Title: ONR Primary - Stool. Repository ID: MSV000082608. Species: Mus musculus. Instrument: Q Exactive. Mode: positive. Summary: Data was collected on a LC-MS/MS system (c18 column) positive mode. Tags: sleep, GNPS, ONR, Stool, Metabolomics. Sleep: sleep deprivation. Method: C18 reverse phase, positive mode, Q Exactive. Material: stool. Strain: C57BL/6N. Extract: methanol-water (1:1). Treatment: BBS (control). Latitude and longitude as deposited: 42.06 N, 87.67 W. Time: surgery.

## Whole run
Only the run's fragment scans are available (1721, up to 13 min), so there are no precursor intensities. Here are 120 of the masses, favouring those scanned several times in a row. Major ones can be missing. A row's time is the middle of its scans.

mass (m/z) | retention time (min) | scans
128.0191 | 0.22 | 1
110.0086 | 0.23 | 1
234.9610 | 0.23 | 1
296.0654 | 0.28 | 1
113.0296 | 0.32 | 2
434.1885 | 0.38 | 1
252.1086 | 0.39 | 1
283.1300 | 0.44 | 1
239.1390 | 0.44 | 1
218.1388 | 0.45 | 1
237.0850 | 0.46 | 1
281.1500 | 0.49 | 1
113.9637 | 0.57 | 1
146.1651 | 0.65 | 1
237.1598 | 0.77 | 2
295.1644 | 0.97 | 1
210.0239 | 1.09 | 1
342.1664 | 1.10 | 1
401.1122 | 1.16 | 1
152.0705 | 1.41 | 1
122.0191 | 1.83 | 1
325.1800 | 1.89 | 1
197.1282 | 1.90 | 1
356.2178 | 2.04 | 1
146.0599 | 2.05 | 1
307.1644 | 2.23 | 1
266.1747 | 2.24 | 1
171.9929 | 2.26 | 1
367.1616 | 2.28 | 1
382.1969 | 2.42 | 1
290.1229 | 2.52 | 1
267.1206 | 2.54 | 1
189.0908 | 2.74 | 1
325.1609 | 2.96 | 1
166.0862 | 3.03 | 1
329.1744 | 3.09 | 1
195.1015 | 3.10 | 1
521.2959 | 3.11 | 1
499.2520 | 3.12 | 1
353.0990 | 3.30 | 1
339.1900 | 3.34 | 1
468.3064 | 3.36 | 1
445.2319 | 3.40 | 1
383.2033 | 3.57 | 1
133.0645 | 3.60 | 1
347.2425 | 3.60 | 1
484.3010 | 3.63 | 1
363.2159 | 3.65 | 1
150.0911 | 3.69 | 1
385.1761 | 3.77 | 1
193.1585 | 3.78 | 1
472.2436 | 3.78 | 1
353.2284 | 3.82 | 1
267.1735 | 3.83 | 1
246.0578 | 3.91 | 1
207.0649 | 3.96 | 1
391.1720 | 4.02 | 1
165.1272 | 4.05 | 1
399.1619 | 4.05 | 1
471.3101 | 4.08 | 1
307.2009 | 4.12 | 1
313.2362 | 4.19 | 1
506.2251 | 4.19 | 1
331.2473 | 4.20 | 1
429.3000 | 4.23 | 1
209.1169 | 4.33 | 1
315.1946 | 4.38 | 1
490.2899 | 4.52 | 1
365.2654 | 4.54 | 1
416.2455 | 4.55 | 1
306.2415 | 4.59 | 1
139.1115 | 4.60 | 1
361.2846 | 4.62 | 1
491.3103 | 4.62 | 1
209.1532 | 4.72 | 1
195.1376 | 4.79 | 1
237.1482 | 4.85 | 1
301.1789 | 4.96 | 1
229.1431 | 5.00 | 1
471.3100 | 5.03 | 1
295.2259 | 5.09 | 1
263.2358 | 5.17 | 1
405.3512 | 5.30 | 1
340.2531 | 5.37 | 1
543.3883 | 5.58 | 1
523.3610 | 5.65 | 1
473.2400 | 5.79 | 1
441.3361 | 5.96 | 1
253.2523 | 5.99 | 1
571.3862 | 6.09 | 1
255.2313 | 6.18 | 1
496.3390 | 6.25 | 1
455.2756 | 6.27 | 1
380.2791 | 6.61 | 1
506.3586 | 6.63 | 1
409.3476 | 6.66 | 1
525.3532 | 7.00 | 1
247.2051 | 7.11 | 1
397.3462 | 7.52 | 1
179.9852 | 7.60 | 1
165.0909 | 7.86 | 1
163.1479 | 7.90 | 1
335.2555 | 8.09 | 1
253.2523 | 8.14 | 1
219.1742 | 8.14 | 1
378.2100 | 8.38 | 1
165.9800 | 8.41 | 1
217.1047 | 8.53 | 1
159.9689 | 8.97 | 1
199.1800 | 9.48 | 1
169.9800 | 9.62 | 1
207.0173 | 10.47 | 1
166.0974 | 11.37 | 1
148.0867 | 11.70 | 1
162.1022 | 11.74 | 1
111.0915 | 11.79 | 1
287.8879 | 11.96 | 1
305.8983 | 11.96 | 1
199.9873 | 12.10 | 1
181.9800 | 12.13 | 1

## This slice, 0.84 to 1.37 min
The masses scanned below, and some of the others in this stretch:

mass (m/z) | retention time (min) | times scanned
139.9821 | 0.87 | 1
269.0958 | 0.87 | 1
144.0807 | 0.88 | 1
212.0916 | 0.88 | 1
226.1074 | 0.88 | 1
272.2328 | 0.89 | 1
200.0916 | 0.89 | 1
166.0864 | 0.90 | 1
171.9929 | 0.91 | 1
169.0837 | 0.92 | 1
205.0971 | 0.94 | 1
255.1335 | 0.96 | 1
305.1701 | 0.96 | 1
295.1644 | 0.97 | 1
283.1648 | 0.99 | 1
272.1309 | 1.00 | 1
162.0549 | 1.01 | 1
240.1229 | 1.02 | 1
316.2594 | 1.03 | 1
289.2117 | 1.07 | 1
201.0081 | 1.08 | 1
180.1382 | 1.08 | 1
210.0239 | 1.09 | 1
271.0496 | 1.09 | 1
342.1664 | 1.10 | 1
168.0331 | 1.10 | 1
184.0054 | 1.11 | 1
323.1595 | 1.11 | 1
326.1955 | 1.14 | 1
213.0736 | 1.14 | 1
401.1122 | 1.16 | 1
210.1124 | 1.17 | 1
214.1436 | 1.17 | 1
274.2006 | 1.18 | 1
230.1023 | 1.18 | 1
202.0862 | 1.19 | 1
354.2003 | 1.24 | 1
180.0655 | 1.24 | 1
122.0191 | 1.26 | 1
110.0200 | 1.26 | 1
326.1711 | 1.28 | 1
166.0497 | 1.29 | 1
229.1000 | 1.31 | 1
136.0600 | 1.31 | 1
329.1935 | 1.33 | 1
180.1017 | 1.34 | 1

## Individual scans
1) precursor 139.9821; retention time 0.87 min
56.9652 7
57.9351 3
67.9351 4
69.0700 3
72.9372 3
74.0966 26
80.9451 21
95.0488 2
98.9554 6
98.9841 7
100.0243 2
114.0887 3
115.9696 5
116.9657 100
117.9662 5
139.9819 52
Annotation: Likely inorganic or metal-containing ion. A better scan would help confirm this.

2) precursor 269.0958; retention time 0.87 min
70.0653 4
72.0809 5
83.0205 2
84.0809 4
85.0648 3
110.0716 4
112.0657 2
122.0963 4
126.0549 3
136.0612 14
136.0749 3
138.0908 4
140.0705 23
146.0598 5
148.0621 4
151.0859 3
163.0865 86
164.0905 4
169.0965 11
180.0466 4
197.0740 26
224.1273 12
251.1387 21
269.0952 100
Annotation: Best ion formula, uncertain: C12H17N2O3S+. A better scan would help confirm this.
Peaks:
  70.0653 C4H8N+ (C8H9NO3S lost)
  72.0809 C4H10N+ (C8H7NO3S lost)
  84.0809 C5H10N+ (C7H7NO3S lost)
  122.0963 C8H12N+ (C4H5NO3S lost)
  138.0908 C8H12NO+ (C4H5NO2S lost)
  140.0705 C7H10NO2+ (C5H7NOS lost)
  146.0598 C9H8NO+ (C3H9NO2S lost)
  163.0865 C9H11N2O+ (C3H6O2S lost)
  169.0965 C8H13N2O2+ (C4H4OS lost)
  180.0466 C9H10NOS+ (C3H7NO2 lost)
  197.0740 C9H13N2OS+ (C3H4O2 lost)
  269.0952 C12H17N2O3S+ (precursor)

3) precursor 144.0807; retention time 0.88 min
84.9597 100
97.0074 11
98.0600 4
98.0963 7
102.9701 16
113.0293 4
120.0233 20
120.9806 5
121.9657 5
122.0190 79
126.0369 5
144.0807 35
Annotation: Best ion formula, uncertain: C10H10N+. This spectrum alone may not be enough to confirm it. Much of the strong signal is not assigned to this ion.

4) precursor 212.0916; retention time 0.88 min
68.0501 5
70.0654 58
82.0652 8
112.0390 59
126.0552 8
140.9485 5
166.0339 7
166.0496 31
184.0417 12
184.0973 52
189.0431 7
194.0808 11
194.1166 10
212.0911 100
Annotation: Ion formula C10H14NO4+; adduct and structure open. A better scan would help confirm this.
Peaks:
  68.0501 C4H6N+ (C6H8O4 lost)
  70.0654 C4H8N+ (C6H6O4 lost)
  82.0652 C5H8N+ (C5H6O4 lost)
  112.0390 C5H6NO2+ (C5H8O2 lost)
  126.0552 C6H8NO2+ (C4H6O2 lost)
  166.0496 C8H8NO3+ (C2H6O lost)
  184.0973 C9H14NO3+ (CO lost)
  194.0808 C10H12NO3+ (H2O lost)
  212.0911 C10H14NO4+ (precursor)

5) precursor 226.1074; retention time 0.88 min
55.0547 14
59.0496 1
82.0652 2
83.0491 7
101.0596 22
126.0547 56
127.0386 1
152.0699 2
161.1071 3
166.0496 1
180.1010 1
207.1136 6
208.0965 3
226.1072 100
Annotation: Ion C11H16NO4+, likely [M+H]+ of C11H15NO4; structure open.
Possible structures for C11H15NO4 [M+H]+ (probability):
  0.17 5-(3-hydroxy-2-methyl-4-oxo-1-pyridinyl)pentanoic acid, Cc1c(O)c(=O)ccn1CCCCC(=O)O
  0.06 Cc1cc(O)cc(=O)n1CCCCC(=O)O (in silico)
  0.77 none of these
Peaks:
  55.0547 C4H7+ (C7H9NO4 lost)
  83.0491 C5H7O+ (C6H9NO3 lost)
  101.0596 C5H9O2+ (C6H7NO2 lost)
  126.0547 C6H8NO2+ (C5H8O2 lost)
  208.0965 C11H14NO3+ (H2O lost)
  226.1072 C11H16NO4+ (precursor)

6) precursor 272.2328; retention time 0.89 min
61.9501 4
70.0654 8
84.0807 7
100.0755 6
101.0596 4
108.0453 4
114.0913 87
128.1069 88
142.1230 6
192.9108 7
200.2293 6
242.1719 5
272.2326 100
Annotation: Ion formula C14H30N3O2+; adduct and structure open.
Peaks:
  70.0654 C4H8N+
  84.0807 C5H10N+ (C9H20N2O2 lost)
  100.0755 C5H10NO+ (C9H20N2O lost)
  101.0596 C5H9O2+ (C9H21N3 lost)
  114.0913 C6H12NO+ (C8H18N2O lost)
  128.1069 C7H14NO+ (C7H16N2O lost)
  142.1230 C8H16NO+ (C6H14N2O lost)
  272.2326 C14H30N3O2+ (precursor)

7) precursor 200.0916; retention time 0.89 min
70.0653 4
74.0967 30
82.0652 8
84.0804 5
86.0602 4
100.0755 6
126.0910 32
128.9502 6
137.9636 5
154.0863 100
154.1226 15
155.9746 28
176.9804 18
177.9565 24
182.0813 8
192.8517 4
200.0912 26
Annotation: Ion formula C9H14NO4+; adduct and structure open.
Possible structures for C9H13NO4 [M+H]+ (probability):
  0.24 1-(2-oxopropanoyl)piperidine-2-carboxylic acid, CC(=O)C(=O)N1CCCCC1C(=O)O
  0.06 1-(2-oxobutanoyl)pyrrolidine-2-carboxylic acid, CCC(=O)C(=O)N1CCCC1C(=O)O
  0.70 none of these
Peaks:
  70.0653 C4H8N+ (C5H6O4 lost)
  82.0652 C5H8N+ (C4H6O4 lost)
  84.0804 C5H10N+ (C4H4O4 lost)
  100.0755 C5H10NO+ (C4H4O3 lost)
  126.0910 C7H12NO+ (C2H2O3 lost)
  154.0863 C8H12NO2+ (CH2O2 lost)
  182.0813 C9H12NO3+ (H2O lost)
  200.0912 C9H14NO4+ (precursor)

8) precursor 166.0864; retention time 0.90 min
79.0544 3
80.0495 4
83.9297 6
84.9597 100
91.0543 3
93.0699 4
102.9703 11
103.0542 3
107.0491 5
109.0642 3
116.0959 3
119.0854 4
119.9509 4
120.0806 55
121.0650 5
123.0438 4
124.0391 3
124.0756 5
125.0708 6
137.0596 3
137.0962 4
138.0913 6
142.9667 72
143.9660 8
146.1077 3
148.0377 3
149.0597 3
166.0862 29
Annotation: Ion formula C9H12NO2+; adduct and structure open. Much of the strong signal is not assigned to this ion.

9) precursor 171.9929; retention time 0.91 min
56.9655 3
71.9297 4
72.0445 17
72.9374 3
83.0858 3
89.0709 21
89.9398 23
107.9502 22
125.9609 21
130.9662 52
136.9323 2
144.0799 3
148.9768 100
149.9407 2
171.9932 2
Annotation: Likely inorganic or metal-containing ion.

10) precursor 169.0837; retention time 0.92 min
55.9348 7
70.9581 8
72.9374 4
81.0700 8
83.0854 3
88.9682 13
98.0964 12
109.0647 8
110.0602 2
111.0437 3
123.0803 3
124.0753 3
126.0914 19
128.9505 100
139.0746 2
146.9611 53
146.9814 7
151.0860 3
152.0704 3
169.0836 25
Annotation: Likely inorganic or metal-containing ion.

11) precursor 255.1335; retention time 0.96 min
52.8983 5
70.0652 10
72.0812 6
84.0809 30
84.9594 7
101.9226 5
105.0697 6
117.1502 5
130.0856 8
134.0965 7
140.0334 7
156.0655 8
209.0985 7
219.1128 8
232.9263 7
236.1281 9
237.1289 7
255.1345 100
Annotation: Ion formula C12H19N2O4+; adduct and structure open. A better scan would help confirm this.
Peaks:
  70.0652 C4H8N+ (C8H11NO4 lost)
  72.0812 C4H10N+ (C8H9NO4 lost)
  84.0809 C5H10N+ (C7H9NO4 lost)
  105.0697 C8H9+ (C4H10N2O4 lost)
  130.0856 C6H12NO2+ (C6H7NO2 lost)
  134.0965 C9H12N+ (C3H7NO4 lost)
  140.0334 C6H6NO3+ (C6H13NO lost)
  156.0655 C7H10NO3+ (C5H9NO lost)
  219.1128 C12H15N2O2+ (2 H2O lost)
  255.1345 C12H19N2O4+ (precursor)

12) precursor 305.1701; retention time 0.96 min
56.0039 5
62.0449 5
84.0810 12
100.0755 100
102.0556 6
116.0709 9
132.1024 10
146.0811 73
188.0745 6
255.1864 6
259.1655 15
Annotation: Ion C13H25N2O6+, likely [M+H]+ of C13H24N2O6; structure open.
Possible structures for C13H24N2O6 [M+H]+ (probability):
  0.05 CCC(C)C(NC(=O)C(NC(C)C(=O)O)C(C)O)C(=O)O (in silico)
  0.05 CCC(C)C(NC(=O)C(C)NC(C(=O)O)C(C)O)C(=O)O (in silico)
  0.90 none of these
Peaks:
  84.0810 C5H10N+
  100.0755 C5H10NO+
  102.0556 C4H8NO2+
  116.0709 C5H10NO2+ (C8H15NO4 lost)
  132.1024 C6H14NO2+ (C7H11NO4 lost)
  146.0811 C6H12NO3+ (C7H13NO3 lost)
  259.1655 C12H23N2O4+ (CH2O2 lost)

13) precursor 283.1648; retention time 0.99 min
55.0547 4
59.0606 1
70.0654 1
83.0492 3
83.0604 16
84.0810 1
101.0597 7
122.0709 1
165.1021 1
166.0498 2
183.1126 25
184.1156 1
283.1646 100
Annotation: Best ion formula, uncertain: C14H23N2O4+.
Possible structures for C14H23N2O4 [M]+ (probability):
  0.16 Cc1n(CCCCC(=O)O)cc[n+]1CCCCC(=O)O (in silico)
  0.84 none of these
Peaks:
  55.0547 C4H7+
  83.0492 C5H7O+
  83.0604 C4H7N2+
  84.0810 C5H10N+ (C9H13NO4 lost)
  101.0597 C5H9O2+ (C9H14N2O2 lost)
  166.0498 C8H8NO3+ (C6H15NO lost)
  183.1126 C9H15N2O2+ (C5H8O2 lost)
  283.1646 C14H23N2O4+ (precursor)

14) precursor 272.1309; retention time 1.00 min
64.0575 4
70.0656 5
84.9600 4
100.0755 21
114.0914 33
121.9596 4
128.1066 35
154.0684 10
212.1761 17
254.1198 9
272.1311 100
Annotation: Ion C13H22NO3S+, likely [M+H]+ of C13H21NO3S; structure open.
Possible structures for C13H21NO3S [M+H]+ (probability):
  0.43 2,4-dimethyl-3-(3-morpholin-4-ylpropoxy)-2H-thiophen-5-one, CC1=C(OCCCN2CCOCC2)C(C)SC1=O
  0.57 none of these
Peaks:
  70.0656 C4H8N+
  100.0755 C5H10NO+ (C8H12O2S lost)
  114.0914 C6H12NO+ (C7H10O2S lost)
  128.1066 C7H14NO+ (C6H8O2S lost)
  154.0684 C8H12NS+ (C5H10O3 lost)
  254.1198 C13H20NO2S+ (H2O lost)
  272.1311 C13H22NO3S+ (precursor)

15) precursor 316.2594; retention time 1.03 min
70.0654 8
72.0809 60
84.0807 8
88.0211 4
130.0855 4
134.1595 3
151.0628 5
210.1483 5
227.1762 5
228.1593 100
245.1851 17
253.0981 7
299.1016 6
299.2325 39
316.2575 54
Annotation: Ion C16H34N3O3+, likely [M+H]+ of C16H33N3O3; structure open.
Possible structures for C16H33N3O3 [M+H]+ (probability):
  0.14 NCCCCNCCCNC(=O)CCCCCCCC(=O)O (in silico)
  0.06 NCCCNCCCCNC(=O)CCCCCCCC(=O)O (in silico)
  0.80 none of these
Peaks:
  70.0654 C4H8N+
  72.0809 C4H10N+
  84.0807 C5H10N+
  228.1593 C12H22NO3+ (C4H12N2 lost)
  245.1851 C12H25N2O3+ (C4H9N lost)
  299.2325 C16H31N2O3+ (NH3 lost)
  316.2575 C16H34N3O3+ (precursor)

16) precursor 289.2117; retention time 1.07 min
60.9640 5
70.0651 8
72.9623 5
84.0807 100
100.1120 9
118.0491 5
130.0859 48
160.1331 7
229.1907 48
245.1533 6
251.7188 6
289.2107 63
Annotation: Ion C14H29N2O4+, likely [M+H]+ of C14H28N2O4; structure open. Likely class: Carboxylic acids and derivatives.
Peaks:
  70.0651 C4H8N+
  84.0807 C5H10N+
  100.1120 C6H14N+ (C8H15NO4 lost)
  118.0491 C4H8NO3+ (C10H21NO lost)
  130.0859 C6H12NO2+ (C8H17NO2 lost)
  160.1331 C8H18NO2+ (C6H11NO2 lost)
  229.1907 C12H25N2O2+ (C2H4O2 lost)
  289.2107 C14H29N2O4+ (precursor)

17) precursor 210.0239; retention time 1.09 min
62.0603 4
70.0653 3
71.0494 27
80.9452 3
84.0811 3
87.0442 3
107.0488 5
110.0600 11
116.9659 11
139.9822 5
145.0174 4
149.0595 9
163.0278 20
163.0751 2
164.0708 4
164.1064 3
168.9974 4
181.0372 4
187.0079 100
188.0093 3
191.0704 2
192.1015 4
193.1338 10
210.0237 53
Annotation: No confident formula. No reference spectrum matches.

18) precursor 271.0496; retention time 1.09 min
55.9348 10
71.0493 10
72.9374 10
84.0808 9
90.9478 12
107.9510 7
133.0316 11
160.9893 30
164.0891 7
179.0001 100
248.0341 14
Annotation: Probably not a sample metabolite as such: iron adduct ion, FeC10H17NO4+.

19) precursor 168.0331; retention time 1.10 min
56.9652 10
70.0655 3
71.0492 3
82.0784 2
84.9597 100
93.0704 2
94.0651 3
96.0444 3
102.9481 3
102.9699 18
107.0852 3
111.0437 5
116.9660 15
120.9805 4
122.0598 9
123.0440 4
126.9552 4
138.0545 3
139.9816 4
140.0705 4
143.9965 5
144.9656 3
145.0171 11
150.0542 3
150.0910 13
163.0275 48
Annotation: Fragments with one fitting formula: 122.0598 C7H8NO+. No confident formula. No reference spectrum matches.

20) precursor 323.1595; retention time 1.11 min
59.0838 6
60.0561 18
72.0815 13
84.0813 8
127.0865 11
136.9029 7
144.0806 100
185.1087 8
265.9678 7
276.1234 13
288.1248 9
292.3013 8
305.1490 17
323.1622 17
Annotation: Ion C16H23N2O5+, likely [M+H]+ of C16H22N2O5; structure open.
Possible structures for C16H22N2O5 [M+H]+ (probability):
  0.25 NCCc1cn(C2OC(CO)C(O)C(O)C2O)c2ccccc12
  0.75 none of these
Peaks:
  72.0815 C4H10N+
  84.0813 C5H10N+
  127.0865 C6H11N2O+ (C10H12O4 lost)
  144.0806 C10H10N+ (C6H13NO5 lost)
  276.1234 C15H18NO4+ (CH5NO lost)
  305.1490 C16H21N2O4+ (H2O lost)
  323.1622 C16H23N2O5+ (precursor)

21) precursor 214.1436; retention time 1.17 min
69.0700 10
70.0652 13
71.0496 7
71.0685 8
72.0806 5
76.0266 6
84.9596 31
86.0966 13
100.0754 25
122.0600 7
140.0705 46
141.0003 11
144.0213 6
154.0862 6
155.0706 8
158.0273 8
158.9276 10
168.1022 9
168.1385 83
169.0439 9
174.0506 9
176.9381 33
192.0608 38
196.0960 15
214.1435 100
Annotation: Ion C11H20NO3+, likely [M+H]+ of C11H19NO3; structure open.
Peaks:
  69.0700 C5H9+ (C6H11NO3 lost)
  70.0652 C4H8N+ (C7H12O3 lost)
  71.0496 C4H7O+ (C7H13NO2 lost)
  72.0806 C4H10N+ (C7H10O3 lost)
  86.0966 C5H12N+ (C6H8O3 lost)
  100.0754 C5H10NO+ (C6H10O2 lost)
  140.0705 C7H10NO2+ (C4H10O lost)
  154.0862 C8H12NO2+ (C3H8O lost)
  155.0706 C8H11O3+ (C3H9N lost)
  168.1022 C9H14NO2+ (C2H6O lost)
  168.1385 C10H18NO+ (CH2O2 lost)
  214.1435 C11H20NO3+ (precursor)

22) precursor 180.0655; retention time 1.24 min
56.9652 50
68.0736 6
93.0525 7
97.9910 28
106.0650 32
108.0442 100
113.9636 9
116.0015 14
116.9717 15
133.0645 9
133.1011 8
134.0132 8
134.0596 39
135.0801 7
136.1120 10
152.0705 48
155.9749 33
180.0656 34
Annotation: Ion formula C9H10NO3+; adduct and structure open.
Peaks:
  106.0650 C7H8N+ (C2H2O3 lost)
  108.0442 C6H6NO+ (C3H4O2 lost)
  134.0596 C8H8NO+ (CH2O2 lost)
  152.0705 C8H10NO2+ (CO lost)
  180.0656 C9H10NO3+ (precursor)

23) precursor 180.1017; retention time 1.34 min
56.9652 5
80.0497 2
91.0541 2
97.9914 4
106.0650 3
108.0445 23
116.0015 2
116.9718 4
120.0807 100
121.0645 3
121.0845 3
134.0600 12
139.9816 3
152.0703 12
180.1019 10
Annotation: Ion C10H14NO2+, likely [M+H]+ of C10H13NO2; structure open.
Possible structures for C10H13NO2 [M+H]+ (probability):
  0.06 N-[4-(2-hydroxyethyl)phenyl]acetamide, CC(=O)Nc1ccc(CCO)cc1
  0.04 Methyl l-phenylalaninate, COC(=O)C(N)Cc1ccccc1
  0.90 none of these
Peaks:
  108.0445 C6H6NO+ (C4H8O lost)
  120.0807 C8H10N+ (C2H4O2 lost)
  134.0600 C8H8NO+ (C2H6O lost)
  152.0703 C8H10NO2+ (C2H4 lost)
  180.1019 C10H14NO2+ (precursor)

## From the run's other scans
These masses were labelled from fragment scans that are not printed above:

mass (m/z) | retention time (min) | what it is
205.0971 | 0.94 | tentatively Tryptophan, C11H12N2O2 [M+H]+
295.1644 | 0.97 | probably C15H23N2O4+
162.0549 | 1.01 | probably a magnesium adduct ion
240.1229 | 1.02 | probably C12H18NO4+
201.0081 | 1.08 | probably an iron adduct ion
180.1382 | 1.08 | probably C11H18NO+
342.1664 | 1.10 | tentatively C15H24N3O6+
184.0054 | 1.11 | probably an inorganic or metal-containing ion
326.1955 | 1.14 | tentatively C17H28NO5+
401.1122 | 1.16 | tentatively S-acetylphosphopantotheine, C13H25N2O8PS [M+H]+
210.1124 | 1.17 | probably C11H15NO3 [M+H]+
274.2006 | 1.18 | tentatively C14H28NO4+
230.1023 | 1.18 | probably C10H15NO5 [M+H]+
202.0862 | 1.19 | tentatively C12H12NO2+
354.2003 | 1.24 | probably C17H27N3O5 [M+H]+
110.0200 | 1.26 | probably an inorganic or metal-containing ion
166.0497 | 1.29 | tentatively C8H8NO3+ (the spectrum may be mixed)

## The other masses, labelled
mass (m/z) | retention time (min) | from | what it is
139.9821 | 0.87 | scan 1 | probably an inorganic or metal-containing ion
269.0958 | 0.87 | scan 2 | tentatively C12H17N2O3S+
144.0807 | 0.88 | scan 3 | tentatively C10H10N+ (the spectrum may be mixed)
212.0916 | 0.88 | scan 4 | probably C10H14NO4+
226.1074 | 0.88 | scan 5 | probably C11H15NO4 [M+H]+
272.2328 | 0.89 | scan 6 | C14H30N3O2+
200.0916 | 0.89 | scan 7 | C9H14NO4+
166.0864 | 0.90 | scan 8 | probably C9H12NO2+ (the spectrum may be mixed)
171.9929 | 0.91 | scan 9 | probably an inorganic or metal-containing ion
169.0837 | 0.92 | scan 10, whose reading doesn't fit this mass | unknown
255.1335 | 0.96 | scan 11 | probably C12H19N2O4+
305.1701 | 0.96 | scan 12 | probably C13H24N2O6 [M+H]+
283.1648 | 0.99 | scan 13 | tentatively C14H23N2O4+
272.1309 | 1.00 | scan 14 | probably C13H21NO3S [M+H]+
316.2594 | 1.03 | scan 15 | probably C16H33N3O3 [M+H]+
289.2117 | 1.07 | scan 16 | probably C14H28N2O4 [M+H]+
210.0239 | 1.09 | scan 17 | unknown
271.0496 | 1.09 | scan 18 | probably an iron adduct ion
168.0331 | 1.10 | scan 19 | unknown
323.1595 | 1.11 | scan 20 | probably C16H22N2O5 [M+H]+
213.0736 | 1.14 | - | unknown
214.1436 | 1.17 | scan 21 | probably C11H19NO3 [M+H]+
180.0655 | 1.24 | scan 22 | C9H10NO3+
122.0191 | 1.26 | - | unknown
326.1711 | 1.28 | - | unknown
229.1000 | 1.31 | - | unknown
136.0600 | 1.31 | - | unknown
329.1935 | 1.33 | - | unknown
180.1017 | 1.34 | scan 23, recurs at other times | probably C10H13NO2 [M+H]+ (perhaps background, or a peak's tail)